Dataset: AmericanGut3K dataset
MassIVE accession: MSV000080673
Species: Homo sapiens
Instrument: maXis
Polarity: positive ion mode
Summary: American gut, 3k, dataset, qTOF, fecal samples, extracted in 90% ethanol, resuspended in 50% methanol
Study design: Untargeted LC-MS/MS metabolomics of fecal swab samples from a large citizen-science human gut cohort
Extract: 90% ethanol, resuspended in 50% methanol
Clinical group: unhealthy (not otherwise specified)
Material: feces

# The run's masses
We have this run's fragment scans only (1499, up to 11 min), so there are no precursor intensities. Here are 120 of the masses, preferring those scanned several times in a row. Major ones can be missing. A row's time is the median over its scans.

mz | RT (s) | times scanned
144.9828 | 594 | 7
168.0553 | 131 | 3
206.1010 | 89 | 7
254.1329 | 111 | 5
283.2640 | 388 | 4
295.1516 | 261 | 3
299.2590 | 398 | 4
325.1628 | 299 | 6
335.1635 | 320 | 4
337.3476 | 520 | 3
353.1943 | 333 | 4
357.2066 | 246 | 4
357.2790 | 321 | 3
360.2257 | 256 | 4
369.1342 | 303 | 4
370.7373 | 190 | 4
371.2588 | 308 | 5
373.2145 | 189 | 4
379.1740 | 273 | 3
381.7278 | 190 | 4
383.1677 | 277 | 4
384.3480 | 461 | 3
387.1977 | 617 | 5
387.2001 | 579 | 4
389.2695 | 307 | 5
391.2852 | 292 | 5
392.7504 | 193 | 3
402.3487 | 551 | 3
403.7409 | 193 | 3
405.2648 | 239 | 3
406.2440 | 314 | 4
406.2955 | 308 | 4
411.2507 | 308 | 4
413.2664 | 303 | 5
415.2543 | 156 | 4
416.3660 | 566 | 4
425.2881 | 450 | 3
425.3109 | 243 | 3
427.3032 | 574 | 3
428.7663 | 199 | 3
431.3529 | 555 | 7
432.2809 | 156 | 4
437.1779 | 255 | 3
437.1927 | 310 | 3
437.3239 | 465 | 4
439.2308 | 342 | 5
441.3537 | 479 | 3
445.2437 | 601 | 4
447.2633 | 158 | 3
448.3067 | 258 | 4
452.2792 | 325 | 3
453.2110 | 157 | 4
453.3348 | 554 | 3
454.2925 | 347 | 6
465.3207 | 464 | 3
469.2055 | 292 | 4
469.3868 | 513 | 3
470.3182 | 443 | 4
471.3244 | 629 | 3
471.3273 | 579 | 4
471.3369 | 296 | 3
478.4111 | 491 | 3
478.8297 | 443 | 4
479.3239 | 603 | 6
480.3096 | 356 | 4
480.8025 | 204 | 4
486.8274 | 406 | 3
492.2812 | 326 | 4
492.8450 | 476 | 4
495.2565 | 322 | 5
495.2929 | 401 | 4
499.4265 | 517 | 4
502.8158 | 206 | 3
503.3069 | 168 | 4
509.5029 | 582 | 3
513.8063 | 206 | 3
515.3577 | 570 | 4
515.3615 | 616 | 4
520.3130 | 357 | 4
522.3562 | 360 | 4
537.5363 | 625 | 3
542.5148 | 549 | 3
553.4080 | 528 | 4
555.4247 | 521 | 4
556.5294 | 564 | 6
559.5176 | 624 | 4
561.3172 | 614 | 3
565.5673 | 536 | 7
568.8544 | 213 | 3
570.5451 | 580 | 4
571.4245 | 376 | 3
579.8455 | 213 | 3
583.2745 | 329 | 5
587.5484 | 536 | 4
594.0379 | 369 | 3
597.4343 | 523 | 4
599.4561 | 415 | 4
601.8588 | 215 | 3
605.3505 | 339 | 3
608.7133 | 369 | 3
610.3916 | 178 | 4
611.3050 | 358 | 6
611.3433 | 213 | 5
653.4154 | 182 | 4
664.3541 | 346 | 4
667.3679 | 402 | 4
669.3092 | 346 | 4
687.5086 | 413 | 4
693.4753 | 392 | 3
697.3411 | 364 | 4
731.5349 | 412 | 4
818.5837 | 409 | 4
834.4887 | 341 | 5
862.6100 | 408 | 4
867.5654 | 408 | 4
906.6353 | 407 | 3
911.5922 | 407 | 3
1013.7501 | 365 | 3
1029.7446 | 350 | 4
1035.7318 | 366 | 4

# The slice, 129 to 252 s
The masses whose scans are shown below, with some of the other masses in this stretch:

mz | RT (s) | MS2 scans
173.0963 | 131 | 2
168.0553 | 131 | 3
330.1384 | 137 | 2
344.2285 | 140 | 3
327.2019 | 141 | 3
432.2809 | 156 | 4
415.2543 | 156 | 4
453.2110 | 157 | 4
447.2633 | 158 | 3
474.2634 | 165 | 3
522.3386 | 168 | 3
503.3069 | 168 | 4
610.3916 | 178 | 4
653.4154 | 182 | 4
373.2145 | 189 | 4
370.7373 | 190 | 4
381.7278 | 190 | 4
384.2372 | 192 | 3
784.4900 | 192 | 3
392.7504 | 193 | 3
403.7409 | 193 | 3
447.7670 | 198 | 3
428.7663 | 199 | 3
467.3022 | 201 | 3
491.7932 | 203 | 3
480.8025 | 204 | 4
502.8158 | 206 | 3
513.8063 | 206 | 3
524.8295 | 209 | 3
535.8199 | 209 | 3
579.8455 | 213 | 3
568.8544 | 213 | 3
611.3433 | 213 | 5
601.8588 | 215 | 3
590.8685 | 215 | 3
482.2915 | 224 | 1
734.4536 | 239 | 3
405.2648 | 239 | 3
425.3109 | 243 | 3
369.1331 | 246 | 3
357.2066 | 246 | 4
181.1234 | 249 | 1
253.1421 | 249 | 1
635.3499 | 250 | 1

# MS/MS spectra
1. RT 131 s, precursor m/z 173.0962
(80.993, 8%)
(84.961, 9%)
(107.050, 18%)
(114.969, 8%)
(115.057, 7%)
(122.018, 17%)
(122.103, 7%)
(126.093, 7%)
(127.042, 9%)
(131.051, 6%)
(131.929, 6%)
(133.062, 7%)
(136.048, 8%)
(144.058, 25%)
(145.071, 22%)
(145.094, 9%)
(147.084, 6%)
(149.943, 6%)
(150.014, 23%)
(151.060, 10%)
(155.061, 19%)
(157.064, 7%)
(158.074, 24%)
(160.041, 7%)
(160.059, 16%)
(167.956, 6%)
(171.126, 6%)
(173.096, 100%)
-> Likely formula C12H12O ([M+H]+, ion C12H13O+).

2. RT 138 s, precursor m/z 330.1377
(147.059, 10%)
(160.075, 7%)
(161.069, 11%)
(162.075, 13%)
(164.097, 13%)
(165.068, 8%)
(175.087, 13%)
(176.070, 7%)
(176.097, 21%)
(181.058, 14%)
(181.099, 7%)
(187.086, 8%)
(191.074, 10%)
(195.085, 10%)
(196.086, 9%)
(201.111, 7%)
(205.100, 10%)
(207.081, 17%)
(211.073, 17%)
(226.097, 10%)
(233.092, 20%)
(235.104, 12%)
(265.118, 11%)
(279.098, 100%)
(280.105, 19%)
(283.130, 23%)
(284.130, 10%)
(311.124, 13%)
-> Likely calcium adduct ion: CaC9H28N3O5S+.

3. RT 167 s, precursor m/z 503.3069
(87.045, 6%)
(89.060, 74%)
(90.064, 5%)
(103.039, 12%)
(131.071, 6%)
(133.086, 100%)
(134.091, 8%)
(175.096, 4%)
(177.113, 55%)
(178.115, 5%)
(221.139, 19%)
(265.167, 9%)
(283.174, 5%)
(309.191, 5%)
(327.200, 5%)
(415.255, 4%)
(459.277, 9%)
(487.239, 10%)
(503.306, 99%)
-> C22H46O12, [M+H]+: undecaethylene glycol or an isomer (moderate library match). OCCOCCOCCOCCOCCOCCOCCOCCOCCOCCOCCO.
Peaks:
- m/z 503.306 C22H47O12+ precursor
- m/z 327.200 C14H31O8+
- m/z 283.174 C12H27O7+
- m/z 221.139 C10H21O5+
- m/z 177.113 C8H17O4+
- m/z 175.096 C8H15O4+
- m/z 89.060 C4H9O2+

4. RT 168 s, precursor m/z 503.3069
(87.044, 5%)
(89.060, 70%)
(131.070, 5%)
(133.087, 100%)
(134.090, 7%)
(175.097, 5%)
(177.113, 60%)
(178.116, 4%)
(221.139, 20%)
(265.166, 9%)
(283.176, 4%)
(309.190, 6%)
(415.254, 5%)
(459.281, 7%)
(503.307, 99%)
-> [M+H]+ of undecaethylene glycol (C22H46O12); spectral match. OCCOCCOCCOCCOCCOCCOCCOCCOCCOCCOCCO.
Peaks:
- m/z 503.307 C22H47O12+ precursor
- m/z 459.281 C20H43O11+ (C2H4O lost)
- m/z 283.176 C12H27O7+ from *OCCOCCOCCOCCOCCOCCO
- m/z 221.139 C10H21O5+ from *CCOCCOCCOCCOCCO
- m/z 177.113 C8H17O4+ from *CCOCCOCCOCCO
- m/z 131.070 C6H11O3+
- m/z 89.060 C4H9O2+ from *CCOCCO
- m/z 87.044 C4H7O2+

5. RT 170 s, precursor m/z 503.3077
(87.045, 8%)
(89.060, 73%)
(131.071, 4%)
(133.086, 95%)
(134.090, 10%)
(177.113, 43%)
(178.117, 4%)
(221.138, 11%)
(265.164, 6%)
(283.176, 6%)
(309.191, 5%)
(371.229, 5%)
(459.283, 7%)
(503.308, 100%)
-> Putatively undecaethylene glycol (C22H46O12, [M+H]+): OCCOCCOCCOCCOCCOCCOCCOCCOCCOCCOCCO.
Peaks:
- m/z 503.308 C22H47O12+ precursor
- m/z 283.176 C12H27O7+ from *OCCOCCOCCOCCOCCOCCO
- m/z 265.164 C12H25O6+ from *CCOCCOCCOCCOCCOCCO
- m/z 221.138 C10H21O5+ from *CCOCCOCCOCCOCCO
- m/z 177.113 C8H17O4+ from *CCOCCOCCOCCO
- m/z 131.071 C6H11O3+
- m/z 89.060 C4H9O2+ from *CCOCCO

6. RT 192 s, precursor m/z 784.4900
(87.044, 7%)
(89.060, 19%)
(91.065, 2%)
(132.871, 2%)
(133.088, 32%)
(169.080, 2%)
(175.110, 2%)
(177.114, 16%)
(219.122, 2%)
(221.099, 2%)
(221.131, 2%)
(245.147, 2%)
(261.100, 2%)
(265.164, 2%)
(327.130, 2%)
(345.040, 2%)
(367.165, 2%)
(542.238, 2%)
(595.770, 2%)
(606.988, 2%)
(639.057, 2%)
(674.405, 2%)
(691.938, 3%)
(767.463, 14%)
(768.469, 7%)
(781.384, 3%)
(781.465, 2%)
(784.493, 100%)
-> The ion is C34H74NO18+.
Peaks:
- m/z 784.493 C34H74NO18+ precursor
- m/z 767.463 C34H71O18+ (NH3 lost)
- m/z 265.164 C12H25O6+
- m/z 221.131 C17H17+
- m/z 219.122 C10H19O5+
- m/z 177.114 C11H15NO+•
- m/z 89.060 C4H9O2+
- m/z 87.044 C4H7O2+

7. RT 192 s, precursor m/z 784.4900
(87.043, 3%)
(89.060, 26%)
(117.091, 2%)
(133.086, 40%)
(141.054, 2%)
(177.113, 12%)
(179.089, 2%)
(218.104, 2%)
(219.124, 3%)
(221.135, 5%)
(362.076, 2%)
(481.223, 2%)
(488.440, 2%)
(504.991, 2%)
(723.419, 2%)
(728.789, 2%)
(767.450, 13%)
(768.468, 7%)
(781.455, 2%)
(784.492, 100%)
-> C34H70O18, seen as [M+NH4]+; assigned to HO-PEG17-OH, OCCOCCOCCOCCOCCOCCOCCOCCOCCOCCOCCOCCOCCOCCOCCOCCOCCO.
Peaks:
- m/z 784.492 C34H74NO18+ precursor
- m/z 177.113 C8H17O4+ from *CCOCCOCCOCCO
- m/z 141.054 C7H9O3+
- m/z 117.091 C6H13O2+
- m/z 89.060 C4H9O2+ from *CCOCCO
- m/z 87.043 C4H7O2+
Chance of each structure for C34H70O18 [M+NH4]+:
- HO-PEG17-OH, OCCOCCOCCOCCOCCOCCOCCOCCOCCOCCOCCOCCOCCOCCOCCOCCOCCO: 100%
- none of these: 0%

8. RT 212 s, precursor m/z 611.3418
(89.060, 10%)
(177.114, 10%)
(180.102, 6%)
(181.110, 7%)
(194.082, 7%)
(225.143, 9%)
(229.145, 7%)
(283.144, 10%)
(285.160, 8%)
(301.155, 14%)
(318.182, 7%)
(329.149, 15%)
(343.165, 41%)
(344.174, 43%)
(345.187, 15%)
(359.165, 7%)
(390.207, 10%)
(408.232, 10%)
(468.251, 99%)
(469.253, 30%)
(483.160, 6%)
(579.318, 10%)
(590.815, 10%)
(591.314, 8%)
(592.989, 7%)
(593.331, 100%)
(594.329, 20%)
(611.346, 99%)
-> Likely formula C33H46N4O7 ([M+H]+, ion C33H47N4O7+). Class: Tetrapyrroles and derivatives.
Peaks:
- m/z 611.346 C33H47N4O7+ precursor
- m/z 593.331 C33H45N4O6+ (H2O lost)
- m/z 579.318 C32H43N4O6+ (CH4O lost)
- m/z 468.251 C31H34NO3+
- m/z 390.207 C25H28NO3+
- m/z 359.165 C24H23O3+
- m/z 345.187 C15H27N3O6+•
- m/z 344.174 C22H22N3O+
- m/z 343.165 C19H23N2O4+
- m/z 329.149 C18H21N2O4+
- m/z 301.155 C17H21N2O3+
- m/z 285.160 C17H21N2O2+
- m/z 283.144 C17H19N2O2+
- m/z 229.145 C13H17N4+
- m/z 225.143 C8H21N2O5+
- m/z 180.102 C10H14NO2+

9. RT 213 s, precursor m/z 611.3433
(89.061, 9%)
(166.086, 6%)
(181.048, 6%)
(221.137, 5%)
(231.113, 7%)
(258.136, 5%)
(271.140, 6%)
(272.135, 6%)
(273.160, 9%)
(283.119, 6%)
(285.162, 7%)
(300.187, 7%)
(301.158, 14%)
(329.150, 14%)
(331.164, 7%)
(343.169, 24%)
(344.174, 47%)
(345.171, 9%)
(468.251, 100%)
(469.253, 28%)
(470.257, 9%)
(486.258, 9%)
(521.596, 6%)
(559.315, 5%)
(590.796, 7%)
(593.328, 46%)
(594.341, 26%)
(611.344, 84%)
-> Likely formula C33H46N4O7 ([M+H]+, ion C33H47N4O7+).
Peaks:
- m/z 611.344 C33H47N4O7+ precursor
- m/z 594.341 C33H46N4O6+•
- m/z 559.315 C29H43N4O7+ (C4H4 lost)
- m/z 486.258 C26H36N3O6+
- m/z 344.174 C22H22N3O+
- m/z 343.169 C24H23O2+
- m/z 331.164 C18H23N2O4+
- m/z 329.150 C18H21N2O4+
- m/z 301.158 C22H21O+
- m/z 285.162 C22H21+
- m/z 283.119 C15H15N4O2+
- m/z 273.160 C16H21N2O2+
- m/z 271.140 C11H19N4O4+
- m/z 231.113 C13H15N2O2+
- m/z 166.086 C9H12NO2+
Chance of each structure for C33H46N4O7 [M+H]+:
- CCC1C(C=C2NC(Cc3[nH]c(CC4NC(=O)C(C(C)O)=C4C)c(C)c3CCC(=O)O)=C(CCC(=O)O)C2C)NC(=O)C1C: 6%
- CC=C1C(O)NC(Cc2[nH]c(C=c3[nH]c(=C(O)C4NC(=O)C(C)C4CC)c(C)c3CCC(=O)O)c(CCC(=O)O)c2C)C1C: 6%
- none of these: 88%

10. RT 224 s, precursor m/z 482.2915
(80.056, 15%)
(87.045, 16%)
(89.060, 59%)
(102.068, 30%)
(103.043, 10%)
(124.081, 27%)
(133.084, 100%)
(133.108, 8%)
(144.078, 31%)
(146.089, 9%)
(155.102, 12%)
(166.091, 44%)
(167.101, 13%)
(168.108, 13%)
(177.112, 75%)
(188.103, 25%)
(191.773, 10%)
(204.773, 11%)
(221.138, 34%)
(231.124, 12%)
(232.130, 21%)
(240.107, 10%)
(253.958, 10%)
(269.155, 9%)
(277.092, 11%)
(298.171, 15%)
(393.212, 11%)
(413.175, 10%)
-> Tentative composition C29H40NO5+.

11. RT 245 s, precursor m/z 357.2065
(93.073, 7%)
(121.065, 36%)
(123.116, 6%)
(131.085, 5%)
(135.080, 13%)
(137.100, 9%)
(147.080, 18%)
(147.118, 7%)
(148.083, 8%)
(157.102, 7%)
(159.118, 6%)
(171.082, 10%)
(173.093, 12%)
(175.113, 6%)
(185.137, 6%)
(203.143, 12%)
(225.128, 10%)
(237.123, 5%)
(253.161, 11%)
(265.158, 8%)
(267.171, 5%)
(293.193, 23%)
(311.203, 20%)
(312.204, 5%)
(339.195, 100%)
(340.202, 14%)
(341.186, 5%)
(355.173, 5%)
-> Likely formula C22H28O4 ([M+H]+, ion C22H29O4+). Class: Steroids and steroid derivatives.
Peaks:
- m/z 340.202 C22H28O3+•
- m/z 339.195 C22H27O3+ (H2O lost)
- m/z 265.158 C19H21O+ (C3H8O3 lost)
- m/z 225.128 C16H17O+
- m/z 203.143 C14H19O+
- m/z 157.102 C12H13+
- m/z 147.080 C10H11O+
- m/z 135.080 C9H11O+
- m/z 131.085 C10H11+
- m/z 123.116 C9H15+
- m/z 121.065 C8H9O+
Chance of each structure for C22H28O4 [M+H]+:
- CC(C(=O)O)C1CCC2C3CCC4=CC(=O)C=CC4(C)C3C(=O)CC12C: 8%
- CC1CC2C3CCC4=CC(=O)C=CC4(C)C3CCC2(C)C1C(=O)C(=O)O: 5%
- CC(C(=O)O)C1CCC2C3CCC4=CC(=O)C=CC4(C)C3CC(=O)C12C (in silico): 5%
- CC1CC2C3CCC4=CC(=O)C=CC4(C)C34OC4CC2(C)C1C(=O)CO: 4%
- none of these: 78%

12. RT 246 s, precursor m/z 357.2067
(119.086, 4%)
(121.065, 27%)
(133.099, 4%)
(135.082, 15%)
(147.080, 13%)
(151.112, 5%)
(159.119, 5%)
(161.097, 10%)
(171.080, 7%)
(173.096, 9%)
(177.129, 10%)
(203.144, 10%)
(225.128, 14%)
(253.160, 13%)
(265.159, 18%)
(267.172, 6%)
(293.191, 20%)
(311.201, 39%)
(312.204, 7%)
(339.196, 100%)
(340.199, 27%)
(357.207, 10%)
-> Likely formula C22H28O4 ([M+H]+, ion C22H29O4+).
Peaks:
- m/z 357.207 C22H29O4+ precursor
- m/z 339.196 C22H27O3+ (H2O lost)
- m/z 311.201 C21H27O2+ (CH2O2 lost)
- m/z 267.172 C19H23O+ (C3H6O3 lost)
- m/z 265.159 C19H21O+ (C3H8O3 lost)
- m/z 253.160 C18H21O+
- m/z 225.128 C16H17O+
- m/z 203.144 C14H19O+
- m/z 173.096 C12H13O+
- m/z 171.080 C12H11O+
- m/z 151.112 C10H15O+
- m/z 147.080 C10H11O+
- m/z 121.065 C8H9O+
- m/z 119.086 C9H11+
Chance of each structure for C22H28O4 [M+H]+:
- CC(C(=O)O)C1CCC2C3CCC4=CC(=O)C=CC4(C)C3C(=O)CC12C: 8%
- CC1CC2C3CCC4=CC(=O)C=CC4(C)C3CCC2(C)C1C(=O)C(=O)O: 5%
- CC(C(=O)O)C1CCC2C3CCC4=CC(=O)C=CC4(C)C3CC(=O)C12C (in silico): 5%
- CC1CC2C3CCC4=CC(=O)C=CC4(C)C34OC4CC2(C)C1C(=O)CO: 4%
- none of these: 78%

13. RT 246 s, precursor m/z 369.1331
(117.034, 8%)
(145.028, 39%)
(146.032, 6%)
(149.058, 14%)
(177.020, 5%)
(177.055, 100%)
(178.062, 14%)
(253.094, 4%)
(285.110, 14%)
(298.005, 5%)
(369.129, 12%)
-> The ion is C21H21O6+. A better scan would help confirm this.

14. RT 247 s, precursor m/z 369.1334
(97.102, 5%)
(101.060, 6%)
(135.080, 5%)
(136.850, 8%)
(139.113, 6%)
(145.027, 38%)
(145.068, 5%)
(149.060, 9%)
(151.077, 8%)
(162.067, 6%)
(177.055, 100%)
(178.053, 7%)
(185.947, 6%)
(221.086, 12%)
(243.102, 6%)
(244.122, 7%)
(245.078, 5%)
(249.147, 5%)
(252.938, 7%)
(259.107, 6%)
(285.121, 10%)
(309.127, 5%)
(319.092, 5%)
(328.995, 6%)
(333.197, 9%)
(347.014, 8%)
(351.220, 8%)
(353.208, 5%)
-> Likely formula C21H20O6 ([M+H]+, ion C21H21O6+). Class: Cinnamic acids and derivatives.
Peaks:
- m/z 243.102 C15H15O3+
- m/z 177.055 C10H9O3+
- m/z 149.060 C9H9O2+
- m/z 145.027 C9H5O2+
- m/z 135.080 C9H11O+
- m/z 101.060 C5H9O2+
- m/z 97.102 C7H13+
Chance of each structure for C21H20O6 [M+H]+:
- curcumin, COc1cc(C=CC(=O)CC(=O)C=Cc2ccc(O)c(OC)c2)ccc1O: 7%
- Cyclocurcumin, COc1cc(C=CC2=CC(=O)CC(c3ccc(O)c(OC)c3)O2)ccc1O: 4%
- 1,7-bis(3-hydroxy-4-methoxyphenyl)hepta-1,6-diene-3,5-dione, COc1ccc(C=CC(=O)CC(=O)C=Cc2ccc(OC)c(O)c2)cc1O: 3%
- none of these: 86%

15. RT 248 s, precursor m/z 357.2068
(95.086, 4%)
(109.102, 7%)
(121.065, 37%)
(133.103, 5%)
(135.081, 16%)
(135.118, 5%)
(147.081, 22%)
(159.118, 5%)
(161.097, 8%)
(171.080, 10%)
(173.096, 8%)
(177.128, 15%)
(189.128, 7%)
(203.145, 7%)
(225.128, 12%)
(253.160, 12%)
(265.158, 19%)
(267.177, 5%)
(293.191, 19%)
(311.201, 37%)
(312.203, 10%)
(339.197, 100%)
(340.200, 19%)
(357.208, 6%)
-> Likely formula C22H28O4 ([M+H]+, ion C22H29O4+). Class: Steroids and steroid derivatives.
Peaks:
- m/z 357.208 C22H29O4+ precursor
- m/z 339.197 C22H27O3+ (H2O lost)
- m/z 311.201 C21H27O2+ (CH2O2 lost)
- m/z 293.191 C21H25O+ (CH2O2 + H2O lost)
- m/z 265.158 C19H21O+ (C3H8O3 lost)
- m/z 189.128 C13H17O+
- m/z 177.128 C12H17O+
- m/z 173.096 C12H13O+
- m/z 171.080 C12H11O+
- m/z 147.081 C10H11O+
- m/z 135.081 C9H11O+
- m/z 121.065 C8H9O+
- m/z 95.086 C7H11+
Chance of each structure for C22H28O4 [M+H]+:
- CC(C(=O)O)C1CCC2C3CCC4=CC(=O)C=CC4(C)C3C(=O)CC12C: 8%
- CC1CC2C3CCC4=CC(=O)C=CC4(C)C3CCC2(C)C1C(=O)C(=O)O: 5%
- CC(C(=O)O)C1CCC2C3CCC4=CC(=O)C=CC4(C)C3CC(=O)C12C (in silico): 5%
- CC1CC2C3CCC4=CC(=O)C=CC4(C)C34OC4CC2(C)C1C(=O)CO: 4%
- none of these: 78%

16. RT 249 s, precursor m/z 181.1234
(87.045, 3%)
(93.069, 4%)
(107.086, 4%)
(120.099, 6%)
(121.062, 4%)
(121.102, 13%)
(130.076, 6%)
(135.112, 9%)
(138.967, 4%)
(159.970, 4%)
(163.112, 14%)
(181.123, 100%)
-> [M+H]+ of C11H16O2; best candidate, uncertain: Dihydroactinidiolide, CC1(C)CCCC2(C)OC(=O)C=C12.
Peaks:
- m/z 181.123 C11H17O2+ precursor
- m/z 163.112 C11H15O+ (H2O lost)
- m/z 130.076 C10H10+•
- m/z 121.102 C9H13+ (C2H4O2 lost)
- m/z 93.069 C7H9+ (C4H8O2 lost)
- m/z 87.045 C4H7O2+ (C7H10 lost)
Chance of each structure for C11H16O2 [M+H]+:
- Dihydroactinidiolide, CC1(C)CCCC2(C)OC(=O)C=C12: 53%
- 6-hydroxy-7,7-dimethyl-3,4,5,6-tetrahydro-2H-inden-1-one, CC1(C)C2=C(CCC2=O)CCC1O: 6%
- CC(=O)C1=CCC2(C)CCCC12O: 4%
- none of these: 37%

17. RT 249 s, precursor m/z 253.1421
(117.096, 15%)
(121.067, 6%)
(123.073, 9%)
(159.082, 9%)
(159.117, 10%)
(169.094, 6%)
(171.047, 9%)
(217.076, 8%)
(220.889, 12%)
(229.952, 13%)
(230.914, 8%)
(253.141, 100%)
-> Tentative composition C12H22NaO4+. A better scan would help confirm this.

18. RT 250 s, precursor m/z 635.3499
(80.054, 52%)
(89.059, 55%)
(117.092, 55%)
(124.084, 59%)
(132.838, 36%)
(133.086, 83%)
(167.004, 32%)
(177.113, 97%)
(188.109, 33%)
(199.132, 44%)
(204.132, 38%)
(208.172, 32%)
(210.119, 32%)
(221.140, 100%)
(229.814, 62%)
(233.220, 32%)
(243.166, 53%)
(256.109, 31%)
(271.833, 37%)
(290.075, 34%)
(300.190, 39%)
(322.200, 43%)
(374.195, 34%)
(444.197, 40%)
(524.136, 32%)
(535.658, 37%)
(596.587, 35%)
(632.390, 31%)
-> By mass alone: 89.059 C4H9O2+. Commonly read as 89.059 (polyethylene glycol unit), though other structures fit.

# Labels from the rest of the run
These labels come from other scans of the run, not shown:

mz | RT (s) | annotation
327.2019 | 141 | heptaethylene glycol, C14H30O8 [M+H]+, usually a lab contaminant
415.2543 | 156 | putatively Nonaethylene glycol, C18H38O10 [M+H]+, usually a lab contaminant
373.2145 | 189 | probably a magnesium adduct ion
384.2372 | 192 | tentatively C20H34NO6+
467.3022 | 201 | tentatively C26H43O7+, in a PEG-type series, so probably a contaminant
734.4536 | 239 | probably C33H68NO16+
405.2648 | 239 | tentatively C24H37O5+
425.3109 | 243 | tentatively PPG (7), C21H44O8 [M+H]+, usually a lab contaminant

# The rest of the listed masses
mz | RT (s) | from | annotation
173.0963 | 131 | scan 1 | probably C12H12O [M+H]+
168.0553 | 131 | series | probably an ethoxylated polymer, one of a series with steps of C2H4O
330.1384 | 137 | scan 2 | probably a calcium adduct ion
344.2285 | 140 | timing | probably [M+NH4]+ of the molecule that gives 327.2019 (heptaethylene glycol), usually a lab contaminant
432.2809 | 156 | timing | probably [M+NH4]+ of the molecule that gives 415.2543 (putatively Nonaethylene glycol), usually a lab contaminant
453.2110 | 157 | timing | probably [M+K]+ of the molecule that gives 415.2543 (putatively Nonaethylene glycol), usually a lab contaminant
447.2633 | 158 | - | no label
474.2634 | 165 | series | probably an ethoxylated polymer, one of a series with steps of C2H4O
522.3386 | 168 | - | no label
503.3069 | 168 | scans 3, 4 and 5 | putatively undecaethylene glycol, C22H46O12 [M+H]+, usually a lab contaminant
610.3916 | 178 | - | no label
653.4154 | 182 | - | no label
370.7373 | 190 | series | probably an ethoxylated polymer, one of a series with steps of C2H4O
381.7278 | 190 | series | probably an ethoxylated polymer, one of a series with steps of C2H4O
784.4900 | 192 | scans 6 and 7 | HO-PEG17-OH, C34H70O18 [M+NH4]+, usually a lab contaminant
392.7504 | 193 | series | probably an ethoxylated polymer, one of a series with steps of C2H4O
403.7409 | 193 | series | probably an ethoxylated polymer, one of a series with steps of C2H4O
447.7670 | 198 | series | probably an ethoxylated polymer, one of a series with steps of C2H4O
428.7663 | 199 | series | probably an ethoxylated polymer, one of a series with steps of C2H4O
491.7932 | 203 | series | probably an ethoxylated polymer, one of a series with steps of C2H4O
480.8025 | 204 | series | probably an ethoxylated polymer, one of a series with steps of C2H4O
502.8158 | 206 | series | probably an ethoxylated polymer, one of a series with steps of C2H4O
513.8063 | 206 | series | probably an ethoxylated polymer, one of a series with steps of C2H4O
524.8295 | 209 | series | probably an ethoxylated polymer, one of a series with steps of C2H4O
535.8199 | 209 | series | probably an ethoxylated polymer, one of a series with steps of C2H4O
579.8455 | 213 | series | probably an ethoxylated polymer, one of a series with steps of C2H4O
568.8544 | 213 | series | probably an ethoxylated polymer, one of a series with steps of C2H4O
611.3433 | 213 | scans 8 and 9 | probably C33H46N4O7 [M+H]+
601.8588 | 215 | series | probably an ethoxylated polymer, one of a series with steps of C2H4O
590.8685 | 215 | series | probably an ethoxylated polymer, one of a series with steps of C2H4O
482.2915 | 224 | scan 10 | tentatively C29H40NO5+
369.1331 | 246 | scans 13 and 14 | probably C21H20O6 [M+H]+
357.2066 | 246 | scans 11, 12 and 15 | probably C22H28O4 [M+H]+
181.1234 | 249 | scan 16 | tentatively Dihydroactinidiolide, C11H16O2 [M+H]+
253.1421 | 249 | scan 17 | tentatively C12H22NaO4+
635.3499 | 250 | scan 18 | no label

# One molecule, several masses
- At 141 s, 2 masses probably come from one molecule, heptaethylene glycol (C14H30O8), usually a lab contaminant: 327.2019 [M+H]+ and 344.2285 [M+NH4]+.
- At 156 s, 3 masses probably come from one molecule, putatively Nonaethylene glycol (C18H38O10), usually a lab contaminant: 415.2543 [M+H]+, 432.2809 [M+NH4]+ and 453.2110 [M+K]+.